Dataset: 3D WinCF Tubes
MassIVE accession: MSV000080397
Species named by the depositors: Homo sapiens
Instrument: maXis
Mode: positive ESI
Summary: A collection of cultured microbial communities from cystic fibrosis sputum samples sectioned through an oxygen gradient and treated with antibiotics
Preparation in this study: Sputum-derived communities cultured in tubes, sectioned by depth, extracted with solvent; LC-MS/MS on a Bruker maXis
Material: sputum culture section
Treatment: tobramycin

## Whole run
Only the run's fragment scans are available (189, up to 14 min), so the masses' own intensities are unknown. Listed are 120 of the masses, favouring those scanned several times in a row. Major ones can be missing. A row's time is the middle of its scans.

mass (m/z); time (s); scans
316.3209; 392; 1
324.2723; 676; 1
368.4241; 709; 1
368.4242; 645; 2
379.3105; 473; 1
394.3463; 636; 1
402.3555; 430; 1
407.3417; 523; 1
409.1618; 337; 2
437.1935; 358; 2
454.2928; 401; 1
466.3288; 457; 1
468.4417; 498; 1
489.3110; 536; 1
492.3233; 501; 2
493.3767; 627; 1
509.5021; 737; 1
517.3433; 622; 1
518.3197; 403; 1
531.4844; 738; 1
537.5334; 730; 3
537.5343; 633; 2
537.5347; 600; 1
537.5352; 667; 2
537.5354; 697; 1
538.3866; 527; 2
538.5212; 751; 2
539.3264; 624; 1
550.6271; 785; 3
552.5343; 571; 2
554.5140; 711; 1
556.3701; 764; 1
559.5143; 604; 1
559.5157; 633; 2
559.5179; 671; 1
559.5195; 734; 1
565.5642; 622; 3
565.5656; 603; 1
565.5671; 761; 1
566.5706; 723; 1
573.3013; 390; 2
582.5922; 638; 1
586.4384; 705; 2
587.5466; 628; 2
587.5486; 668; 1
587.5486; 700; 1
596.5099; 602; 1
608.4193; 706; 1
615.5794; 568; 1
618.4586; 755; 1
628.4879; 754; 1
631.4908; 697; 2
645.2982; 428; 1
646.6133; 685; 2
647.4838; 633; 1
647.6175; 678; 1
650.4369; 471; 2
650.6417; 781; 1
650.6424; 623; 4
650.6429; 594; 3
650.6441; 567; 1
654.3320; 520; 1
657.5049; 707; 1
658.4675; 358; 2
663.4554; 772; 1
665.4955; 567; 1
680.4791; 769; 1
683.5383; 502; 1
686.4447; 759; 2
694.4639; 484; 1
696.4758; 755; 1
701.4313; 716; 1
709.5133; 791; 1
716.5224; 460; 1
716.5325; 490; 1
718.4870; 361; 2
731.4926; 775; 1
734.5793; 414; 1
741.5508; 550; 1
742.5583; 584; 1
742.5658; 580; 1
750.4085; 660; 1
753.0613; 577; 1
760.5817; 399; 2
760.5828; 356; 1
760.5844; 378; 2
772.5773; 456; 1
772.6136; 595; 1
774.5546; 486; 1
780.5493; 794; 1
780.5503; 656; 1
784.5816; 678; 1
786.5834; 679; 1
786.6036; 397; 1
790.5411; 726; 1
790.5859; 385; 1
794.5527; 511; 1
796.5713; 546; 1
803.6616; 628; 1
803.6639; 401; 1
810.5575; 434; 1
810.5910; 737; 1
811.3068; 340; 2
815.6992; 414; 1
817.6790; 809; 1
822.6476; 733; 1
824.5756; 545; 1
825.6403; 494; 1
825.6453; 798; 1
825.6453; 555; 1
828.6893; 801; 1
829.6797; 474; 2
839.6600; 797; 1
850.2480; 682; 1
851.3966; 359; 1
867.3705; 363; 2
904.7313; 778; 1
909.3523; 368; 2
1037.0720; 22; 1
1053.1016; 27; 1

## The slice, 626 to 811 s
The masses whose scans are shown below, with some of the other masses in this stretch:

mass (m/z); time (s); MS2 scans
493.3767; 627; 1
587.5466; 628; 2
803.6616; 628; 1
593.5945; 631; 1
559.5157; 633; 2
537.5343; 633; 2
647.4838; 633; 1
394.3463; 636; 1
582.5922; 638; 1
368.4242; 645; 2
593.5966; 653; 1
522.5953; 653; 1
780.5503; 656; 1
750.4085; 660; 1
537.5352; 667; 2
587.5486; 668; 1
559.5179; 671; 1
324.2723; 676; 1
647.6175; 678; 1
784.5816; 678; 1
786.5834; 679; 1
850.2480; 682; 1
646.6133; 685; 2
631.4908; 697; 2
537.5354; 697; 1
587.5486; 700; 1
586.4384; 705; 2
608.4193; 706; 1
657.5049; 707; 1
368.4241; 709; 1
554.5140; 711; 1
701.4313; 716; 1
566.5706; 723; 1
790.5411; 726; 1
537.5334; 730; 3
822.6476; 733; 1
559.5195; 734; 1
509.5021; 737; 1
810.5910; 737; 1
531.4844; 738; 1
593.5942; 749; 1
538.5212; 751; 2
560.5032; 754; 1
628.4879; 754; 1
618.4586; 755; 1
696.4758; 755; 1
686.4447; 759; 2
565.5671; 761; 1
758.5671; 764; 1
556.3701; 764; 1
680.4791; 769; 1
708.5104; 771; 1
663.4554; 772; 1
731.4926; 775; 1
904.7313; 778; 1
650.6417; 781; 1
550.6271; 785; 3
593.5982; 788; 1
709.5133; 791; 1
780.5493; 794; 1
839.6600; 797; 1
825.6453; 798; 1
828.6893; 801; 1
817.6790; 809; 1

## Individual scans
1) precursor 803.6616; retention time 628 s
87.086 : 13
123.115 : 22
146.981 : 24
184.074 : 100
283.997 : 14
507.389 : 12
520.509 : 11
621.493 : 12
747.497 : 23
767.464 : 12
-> Tentative composition C45H92N2O7P+.
Peaks:
507.389: C26H56N2O5P+
520.509: C34H66NO2+
621.493: C33H70N2O6P+

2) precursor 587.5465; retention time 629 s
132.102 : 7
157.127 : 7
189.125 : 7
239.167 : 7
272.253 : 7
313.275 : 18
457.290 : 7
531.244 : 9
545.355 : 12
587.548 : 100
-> Ion formula C36H72N2NaO2+; adduct and structure open. Another ion of the same compound would help confirm this.

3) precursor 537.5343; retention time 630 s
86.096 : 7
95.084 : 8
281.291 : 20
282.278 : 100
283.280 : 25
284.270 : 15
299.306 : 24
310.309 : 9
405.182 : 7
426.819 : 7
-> Tentative composition C34H69N2O2+. (p = 0.60).
Possible structures for C34H68N2O2 [M+H]+ (probability):
N-[2-(hexadecanoylamino)ethyl]hexadecanamide, CCCCCCCCCCCCCCCC(=O)NCCNC(=O)CCCCCCCCCCCCCCC 0.20
2-hexyl-N-[2-(2-hexyldecanoylamino)ethyl]decanamide, CCCCCCCCC(CCCCCC)C(=O)NCCNC(=O)C(CCCCCC)CCCCCCCC 0.03
other 0.77
Peaks:
86.096: C5H12N+
95.084: C7H11+
282.278: C18H36NO+
299.306: C18H39N2O+
310.309: C20H40NO+

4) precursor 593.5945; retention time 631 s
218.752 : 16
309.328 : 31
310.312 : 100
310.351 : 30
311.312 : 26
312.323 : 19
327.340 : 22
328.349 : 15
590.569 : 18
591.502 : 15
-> Tentative composition C38H77N2O2+.

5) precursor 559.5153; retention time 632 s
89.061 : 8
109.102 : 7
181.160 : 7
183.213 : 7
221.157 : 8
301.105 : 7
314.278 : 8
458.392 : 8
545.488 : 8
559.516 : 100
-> Tentative composition C34H68N2NaO2+. Another ion of the same compound would help confirm this.

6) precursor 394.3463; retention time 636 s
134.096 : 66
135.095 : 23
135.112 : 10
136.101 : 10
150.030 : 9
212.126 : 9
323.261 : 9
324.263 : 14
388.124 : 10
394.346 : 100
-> Tentative composition C28H44N+. A better scan would help confirm this.

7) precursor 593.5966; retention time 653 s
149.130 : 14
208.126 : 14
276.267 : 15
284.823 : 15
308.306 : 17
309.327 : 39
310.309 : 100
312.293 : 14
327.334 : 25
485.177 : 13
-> Tentative composition C38H77N2O2+.

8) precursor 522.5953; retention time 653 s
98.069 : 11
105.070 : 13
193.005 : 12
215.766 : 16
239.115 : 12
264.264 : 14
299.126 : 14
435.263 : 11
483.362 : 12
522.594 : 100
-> Tentative composition C36H76N+. A better scan would help confirm this.

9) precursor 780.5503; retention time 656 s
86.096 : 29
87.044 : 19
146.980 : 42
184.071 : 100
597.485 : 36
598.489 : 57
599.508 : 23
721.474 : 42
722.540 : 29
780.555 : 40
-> Tentative composition C42H80NNaO8P+. (p = 0.55).
Peaks:
86.096: C5H12N+
87.044: C4H7O2+
599.508: C34H73NaO4P+
721.474: C39H71NaO8P+
780.555: C42H80NNaO8P+ (precursor)

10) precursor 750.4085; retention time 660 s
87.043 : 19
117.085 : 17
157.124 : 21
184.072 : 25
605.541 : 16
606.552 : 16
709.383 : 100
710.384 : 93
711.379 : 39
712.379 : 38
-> Small ions: 87.043 C4H7O2+.

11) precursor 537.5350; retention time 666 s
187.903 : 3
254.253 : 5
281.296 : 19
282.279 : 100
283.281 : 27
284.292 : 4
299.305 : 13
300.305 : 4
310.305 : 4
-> Likely formula C34H68N2O2 ([M+H]+, ion C34H69N2O2+). A better scan would help confirm this. (p = 0.72).
Possible structures for C34H68N2O2 [M+H]+ (probability):
N-[2-(hexadecanoylamino)ethyl]hexadecanamide, CCCCCCCCCCCCCCCC(=O)NCCNC(=O)CCCCCCCCCCCCCCC 0.15
other 0.85
Peaks:
281.296: C18H37N2+
282.279: C18H36NO+
284.292: C18H38NO+
299.305: C18H39N2O+

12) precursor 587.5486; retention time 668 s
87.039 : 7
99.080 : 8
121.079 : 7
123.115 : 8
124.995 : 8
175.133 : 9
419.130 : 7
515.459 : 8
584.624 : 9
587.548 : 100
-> Tentative composition C36H72N2NaO2+. Another ion of the same compound would help confirm this.

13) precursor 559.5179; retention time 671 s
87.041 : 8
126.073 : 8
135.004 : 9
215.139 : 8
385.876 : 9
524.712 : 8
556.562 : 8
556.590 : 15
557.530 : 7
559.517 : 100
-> Elutes with scan 11, and together they fit one molecule, C34H68N2O2, as [M+H]+ there and [M+Na]+ here. So this ion is probably C34H68N2NaO2+.

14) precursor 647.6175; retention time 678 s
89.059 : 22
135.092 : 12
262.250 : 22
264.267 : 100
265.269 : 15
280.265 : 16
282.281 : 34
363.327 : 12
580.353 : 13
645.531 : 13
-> Tentative composition C42H80NO3+. The selected precursor is its M+1 isotope peak.

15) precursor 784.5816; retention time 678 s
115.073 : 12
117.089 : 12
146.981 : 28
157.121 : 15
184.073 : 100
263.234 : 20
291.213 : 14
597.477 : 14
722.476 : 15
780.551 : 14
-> Likely formula C44H82NO8P ([M+H]+, ion C44H83NO8P+). (p = 0.75).
Peaks:
157.121: C9H17O2+
263.234: C18H31O+

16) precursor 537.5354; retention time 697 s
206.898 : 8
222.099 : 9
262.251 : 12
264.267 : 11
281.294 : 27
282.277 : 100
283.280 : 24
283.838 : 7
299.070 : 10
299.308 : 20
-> Tentative composition C34H69N2O2+. (p = 0.58).
Possible structures for C34H68N2O2 [M+H]+ (probability):
N-[2-(hexadecanoylamino)ethyl]hexadecanamide, CCCCCCCCCCCCCCCC(=O)NCCNC(=O)CCCCCCCCCCCCCCC 0.29
other 0.71
Peaks:
262.251: C18H32N+
264.267: C18H34N+
281.294: C18H37N2+
282.277: C18H36NO+

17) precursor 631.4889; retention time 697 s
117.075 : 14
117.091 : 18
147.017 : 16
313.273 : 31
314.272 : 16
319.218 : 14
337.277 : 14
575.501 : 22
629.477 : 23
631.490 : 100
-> Tentative composition C39H67O6+. A better scan would help confirm this.

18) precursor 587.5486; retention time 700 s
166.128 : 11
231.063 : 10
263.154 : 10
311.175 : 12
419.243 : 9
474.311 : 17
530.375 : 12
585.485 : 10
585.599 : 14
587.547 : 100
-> Tentative composition C36H72N2NaO2+. Another ion of the same compound would help confirm this.

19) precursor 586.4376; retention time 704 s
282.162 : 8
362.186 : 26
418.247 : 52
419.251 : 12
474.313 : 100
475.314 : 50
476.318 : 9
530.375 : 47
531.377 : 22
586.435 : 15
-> Likely formula C36H60NO3P ([M+H]+, ion C36H61NO3P+). (p = 0.79). Class: Benzene and substituted derivatives.
Possible structures for C36H60NO3P [M+H]+ (probability):
CCCCN(CCCC)P(=O)(Oc1ccc(C(C)(C)C)cc1C(C)(C)C)Oc1ccc(C(C)(C)C)cc1C(C)(C)C (in silico) 0.11
CC(C)(C)c1cc(C(C)(C)C)c(OP(N)(=O)Oc2c(C(C)(C)C)cc(C(C)(C)C)cc2C(C)(C)C)c(C(C)(C)C)c1 (in silico) 0.03
other 0.86
Peaks:
362.186: C20H29NO3P+
418.247: C24H37NO3P+
474.313: C28H45NO3P+
530.375: C32H53NO3P+
586.435: C36H61NO3P+ (precursor)

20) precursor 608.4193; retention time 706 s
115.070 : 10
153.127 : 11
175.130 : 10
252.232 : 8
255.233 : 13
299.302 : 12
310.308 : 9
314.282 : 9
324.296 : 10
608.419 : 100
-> Appears at about the same time as scan 19, and together they fit one molecule, C36H60NO3P, as [M+H]+ there and [M+Na]+ here. So this ion is probably C36H60NNaO3P+.

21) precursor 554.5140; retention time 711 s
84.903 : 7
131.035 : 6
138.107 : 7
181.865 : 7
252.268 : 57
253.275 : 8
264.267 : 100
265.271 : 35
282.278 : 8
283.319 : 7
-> Probably Cer 34:1;O3, C34H67NO4, as [M+H]+. (p = 0.75).
Peaks:
252.268: C17H34N+
264.267: C18H34N+
282.278: C18H36NO+

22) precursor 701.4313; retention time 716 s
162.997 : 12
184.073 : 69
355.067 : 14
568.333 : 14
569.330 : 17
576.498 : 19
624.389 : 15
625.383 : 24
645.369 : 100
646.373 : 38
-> Mass differences fit C4H8 to 645.369.

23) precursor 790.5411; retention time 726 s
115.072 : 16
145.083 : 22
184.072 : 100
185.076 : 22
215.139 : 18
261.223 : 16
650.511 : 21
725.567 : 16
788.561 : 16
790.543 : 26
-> Tentative composition C45H77NO8P+.

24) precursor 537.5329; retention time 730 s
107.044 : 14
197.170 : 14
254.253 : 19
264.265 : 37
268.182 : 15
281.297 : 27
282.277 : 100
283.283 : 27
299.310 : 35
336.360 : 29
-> Tentative composition C34H69N2O2+. A better scan would help confirm this. Much of the strong signal is not assigned to this ion.

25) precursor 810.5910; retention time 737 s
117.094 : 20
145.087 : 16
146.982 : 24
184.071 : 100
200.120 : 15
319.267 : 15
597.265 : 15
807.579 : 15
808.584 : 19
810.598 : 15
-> No confident match or formula.

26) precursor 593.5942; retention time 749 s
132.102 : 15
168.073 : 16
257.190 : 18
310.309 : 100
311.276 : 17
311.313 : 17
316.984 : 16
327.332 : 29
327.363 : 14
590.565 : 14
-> Tentative composition C38H77N2O2+.

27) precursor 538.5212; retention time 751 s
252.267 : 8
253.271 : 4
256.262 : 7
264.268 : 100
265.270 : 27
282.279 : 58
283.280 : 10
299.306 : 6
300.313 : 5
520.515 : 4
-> ceramide; Cer 18:1;O2/16:0; C34H67NO3; [M+H]+.
Peaks:
252.267: C17H34N+
256.262: C16H34NO+
264.268: C18H34N+
282.279: C18H36NO+

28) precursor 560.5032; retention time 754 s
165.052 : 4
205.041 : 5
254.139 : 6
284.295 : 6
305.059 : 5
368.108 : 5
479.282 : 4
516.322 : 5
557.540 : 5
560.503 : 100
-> Appears at about the same time as scan 27, and the two masses fit one molecule, C34H67NO3, as [M+H]+ there and [M+Na]+ here. So this ion is probably C34H67NNaO3+.

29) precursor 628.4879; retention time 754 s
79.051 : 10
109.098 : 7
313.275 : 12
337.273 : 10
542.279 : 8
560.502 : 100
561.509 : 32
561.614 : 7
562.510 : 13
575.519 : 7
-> Not annotated.

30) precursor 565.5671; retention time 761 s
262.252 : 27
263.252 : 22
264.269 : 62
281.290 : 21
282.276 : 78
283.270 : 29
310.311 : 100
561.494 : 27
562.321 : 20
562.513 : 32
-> Tentative composition C36H73N2O2+. This spectrum alone may not be enough to confirm it. Much of the strong signal is not assigned to this ion.

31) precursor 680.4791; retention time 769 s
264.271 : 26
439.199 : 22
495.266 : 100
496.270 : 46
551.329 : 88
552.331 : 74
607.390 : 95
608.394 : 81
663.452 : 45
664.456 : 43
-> Likely Tris(2,4-di-tert-butylphenyl)phosphate, CC(C)(C)c1ccc(OP(=O)(Oc2ccc(C(C)(C)C)cc2C(C)(C)C)Oc2ccc(C(C)(C)C)cc2C(C)(C)C)c(C(C)(C)C)c1 (C42H63O4P, [M+NH4]+). (p = 0.77).
Possible structures for C42H63O4P [M+NH4]+ (probability):
Tris(2,4-di-tert-butylphenyl)phosphate, CC(C)(C)c1ccc(OP(=O)(Oc2ccc(C(C)(C)C)cc2C(C)(C)C)Oc2ccc(C(C)(C)C)cc2C(C)(C)C)c(C(C)(C)C)c1 0.77
other 0.23
Peaks:
439.199: C26H32O4P+
495.266: C30H40O4P+
551.329: C34H48O4P+
607.390: C38H56O4P+
663.452: C42H64O4P+

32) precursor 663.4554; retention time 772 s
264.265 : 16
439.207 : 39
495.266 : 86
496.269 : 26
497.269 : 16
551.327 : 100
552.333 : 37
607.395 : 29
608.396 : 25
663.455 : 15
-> Comes out with scan 31, and together they fit one molecule, C42H63O4P, as [M+NH4]+ there and [M+H]+ here. Likely Tris(2,4-di-tert-butylphenyl)phosphate, CC(C)(C)c1ccc(OP(=O)(Oc2ccc(C(C)(C)C)cc2C(C)(C)C)Oc2ccc(C(C)(C)C)cc2C(C)(C)C)c(C(C)(C)C)c1 (C42H63O4P, [M+H]+). (p = 0.79). Class: Organic phosphoric acids and derivatives.
Possible structures for C42H63O4P [M+H]+ (probability):
Tris(2,4-di-tert-butylphenyl)phosphate, CC(C)(C)c1ccc(OP(=O)(Oc2ccc(C(C)(C)C)cc2C(C)(C)C)Oc2ccc(C(C)(C)C)cc2C(C)(C)C)c(C(C)(C)C)c1 0.79
other 0.21
Peaks:
495.266: C30H40O4P+
551.327: C34H48O4P+
663.455: C42H64O4P+ (precursor)

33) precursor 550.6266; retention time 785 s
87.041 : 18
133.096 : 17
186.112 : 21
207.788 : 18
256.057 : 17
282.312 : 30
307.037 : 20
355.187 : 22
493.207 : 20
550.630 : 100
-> Tentative composition C38H80N+. Much of the strong signal is not assigned to this ion.

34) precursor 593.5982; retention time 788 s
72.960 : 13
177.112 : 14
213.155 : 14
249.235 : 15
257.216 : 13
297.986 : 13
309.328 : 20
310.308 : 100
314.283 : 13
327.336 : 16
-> Likely formula C38H76N2O2 ([M+H]+, ion C38H77N2O2+).

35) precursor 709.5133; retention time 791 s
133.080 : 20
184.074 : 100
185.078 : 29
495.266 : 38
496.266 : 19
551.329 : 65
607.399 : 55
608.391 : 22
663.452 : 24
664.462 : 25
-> Tentatively the lipid PS O-30:1 (C36H70NO9P, [M+NH4]+). (p = 0.58).
Peaks:
495.266: C23H44O9P+
496.266: C22H43NO9P+
551.329: C27H52O9P+
607.399: C31H60O9P+
608.391: C30H59NO9P+
663.452: C35H68O9P+

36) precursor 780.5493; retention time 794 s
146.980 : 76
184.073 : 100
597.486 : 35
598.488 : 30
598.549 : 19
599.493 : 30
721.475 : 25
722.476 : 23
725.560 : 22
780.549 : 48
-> Tentative composition C42H80NNaO8P+. (p = 0.75).
Peaks:
146.980: C2H5NaO4P+
598.488: C33H70NNaO4P+
721.475: C39H71NaO8P+
722.476: C38H70NNaO8P+
780.549: C42H80NNaO8P+ (precursor)

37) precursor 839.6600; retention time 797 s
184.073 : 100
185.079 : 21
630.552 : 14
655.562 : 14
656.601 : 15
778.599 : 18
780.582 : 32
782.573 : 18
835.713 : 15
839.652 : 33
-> Tentatively the lipid PC O-40:5 (C48H88NO7P, [M+NH4]+). A better scan would help confirm this. (p = 0.69).
Peaks:
780.582: C45H83NO7P+
839.652: C48H92N2O7P+ (precursor)

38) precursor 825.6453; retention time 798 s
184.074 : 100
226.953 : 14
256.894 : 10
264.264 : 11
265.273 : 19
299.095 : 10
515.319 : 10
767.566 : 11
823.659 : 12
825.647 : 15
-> Tentative composition C47H90N2O7P+.
Peaks:
515.319: C26H48N2O6P+
767.566: C43H80N2O7P+
825.647: C47H90N2O7P+ (precursor)

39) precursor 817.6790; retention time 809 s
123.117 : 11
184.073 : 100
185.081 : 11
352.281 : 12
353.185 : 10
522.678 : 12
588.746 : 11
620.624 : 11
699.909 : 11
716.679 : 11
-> Probably PC O-38:2, C46H90NO7P, as [M+NH4]+. (p = 0.75).
Peaks:
123.117: C9H15+
185.081: C9H13O4+
352.281: C21H38NO3+

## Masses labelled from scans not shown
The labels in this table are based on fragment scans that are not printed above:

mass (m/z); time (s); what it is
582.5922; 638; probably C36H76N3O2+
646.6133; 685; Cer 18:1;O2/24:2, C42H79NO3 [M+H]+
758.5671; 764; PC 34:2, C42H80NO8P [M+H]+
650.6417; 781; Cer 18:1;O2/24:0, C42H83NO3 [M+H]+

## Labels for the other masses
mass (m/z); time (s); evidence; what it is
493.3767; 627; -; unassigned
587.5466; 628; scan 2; probably C36H72N2NaO2+
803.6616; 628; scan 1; tentatively C45H92N2O7P+
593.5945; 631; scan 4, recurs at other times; tentatively C38H77N2O2+ (perhaps background, or a peak's tail)
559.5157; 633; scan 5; tentatively C34H68N2NaO2+
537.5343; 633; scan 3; tentatively C34H69N2O2+
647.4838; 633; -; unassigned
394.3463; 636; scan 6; tentatively C28H44N+
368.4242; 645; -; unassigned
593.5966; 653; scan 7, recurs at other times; tentatively C38H77N2O2+ (perhaps background, or a peak's tail)
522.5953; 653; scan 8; tentatively C36H76N+
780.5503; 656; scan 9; tentatively C42H80NNaO8P+
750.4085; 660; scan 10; unassigned
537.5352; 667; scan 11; probably C34H68N2O2 [M+H]+
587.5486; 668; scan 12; tentatively C36H72N2NaO2+
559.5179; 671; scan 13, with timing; probably [M+Na]+ of the molecule that gives 537.5352 (C34H68N2O2)
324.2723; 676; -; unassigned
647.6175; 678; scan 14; perhaps an isotope peak of C42H80NO3+
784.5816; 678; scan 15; probably C44H82NO8P [M+H]+
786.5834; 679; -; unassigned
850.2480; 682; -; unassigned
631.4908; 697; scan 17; tentatively C39H67O6+
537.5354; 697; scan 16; tentatively C34H69N2O2+
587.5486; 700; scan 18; tentatively C36H72N2NaO2+
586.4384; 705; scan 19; probably C36H60NO3P [M+H]+
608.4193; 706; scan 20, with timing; probably [M+Na]+ of the molecule that gives 586.4384 (C36H60NO3P)
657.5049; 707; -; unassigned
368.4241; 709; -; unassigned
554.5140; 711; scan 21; likely Cer 34:1;O3, C34H67NO4 [M+H]+
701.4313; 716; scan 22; unassigned
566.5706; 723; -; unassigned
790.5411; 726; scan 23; tentatively C45H77NO8P+
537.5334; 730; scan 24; tentatively C34H69N2O2+ (the spectrum may be mixed)
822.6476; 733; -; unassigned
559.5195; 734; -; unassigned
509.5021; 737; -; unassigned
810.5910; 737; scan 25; unassigned
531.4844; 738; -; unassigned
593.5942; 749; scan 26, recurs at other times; tentatively C38H77N2O2+ (perhaps background, or a peak's tail)
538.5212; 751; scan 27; Cer 18:1;O2/16:0, C34H67NO3 [M+H]+
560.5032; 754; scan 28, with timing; probably [M+Na]+ of the molecule that gives 538.5212 (Cer 18:1;O2/16:0)
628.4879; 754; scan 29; unassigned
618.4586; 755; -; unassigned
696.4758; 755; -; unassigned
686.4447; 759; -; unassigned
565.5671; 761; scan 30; tentatively C36H73N2O2+ (the spectrum may be mixed)
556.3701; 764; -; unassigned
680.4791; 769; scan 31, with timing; probably [M+NH4]+ of the molecule that gives 663.4554 (likely Tris(2,4-di-tert-butylphenyl)phosphate), usually a lab contaminant
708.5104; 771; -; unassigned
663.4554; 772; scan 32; likely Tris(2,4-di-tert-butylphenyl)phosphate, C42H63O4P [M+H]+, usually a lab contaminant
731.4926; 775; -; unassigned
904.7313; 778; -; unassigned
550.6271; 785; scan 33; tentatively C38H80N+ (the spectrum may be mixed)
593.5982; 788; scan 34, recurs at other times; probably C38H76N2O2 [M+H]+ (perhaps background, or a peak's tail)
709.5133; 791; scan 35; tentatively PS O-30:1, C36H70NO9P [M+NH4]+
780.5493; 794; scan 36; tentatively C42H80NNaO8P+
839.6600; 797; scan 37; tentatively PC O-40:5, C48H88NO7P [M+NH4]+
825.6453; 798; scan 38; tentatively C47H90N2O7P+
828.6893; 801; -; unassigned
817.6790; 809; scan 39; likely PC O-38:2, C46H90NO7P [M+NH4]+

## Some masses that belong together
- At 667 s, 2 masses probably come from one molecule, C34H68N2O2: 537.5352 [M+H]+ and 559.5179 [M+Na]+.
- At 705 s, 2 masses probably come from one molecule, C36H60NO3P: 586.4384 [M+H]+ and 608.4193 [M+Na]+.
- At 751 s, 2 masses probably come from one molecule, Cer 18:1;O2/16:0 (C34H67NO3): 538.5212 [M+H]+ and 560.5032 [M+Na]+.
- At 772 s, 2 masses probably come from one molecule, likely Tris(2,4-di-tert-butylphenyl)phosphate (C42H63O4P), usually a lab contaminant: 663.4554 [M+H]+ and 680.4791 [M+NH4]+.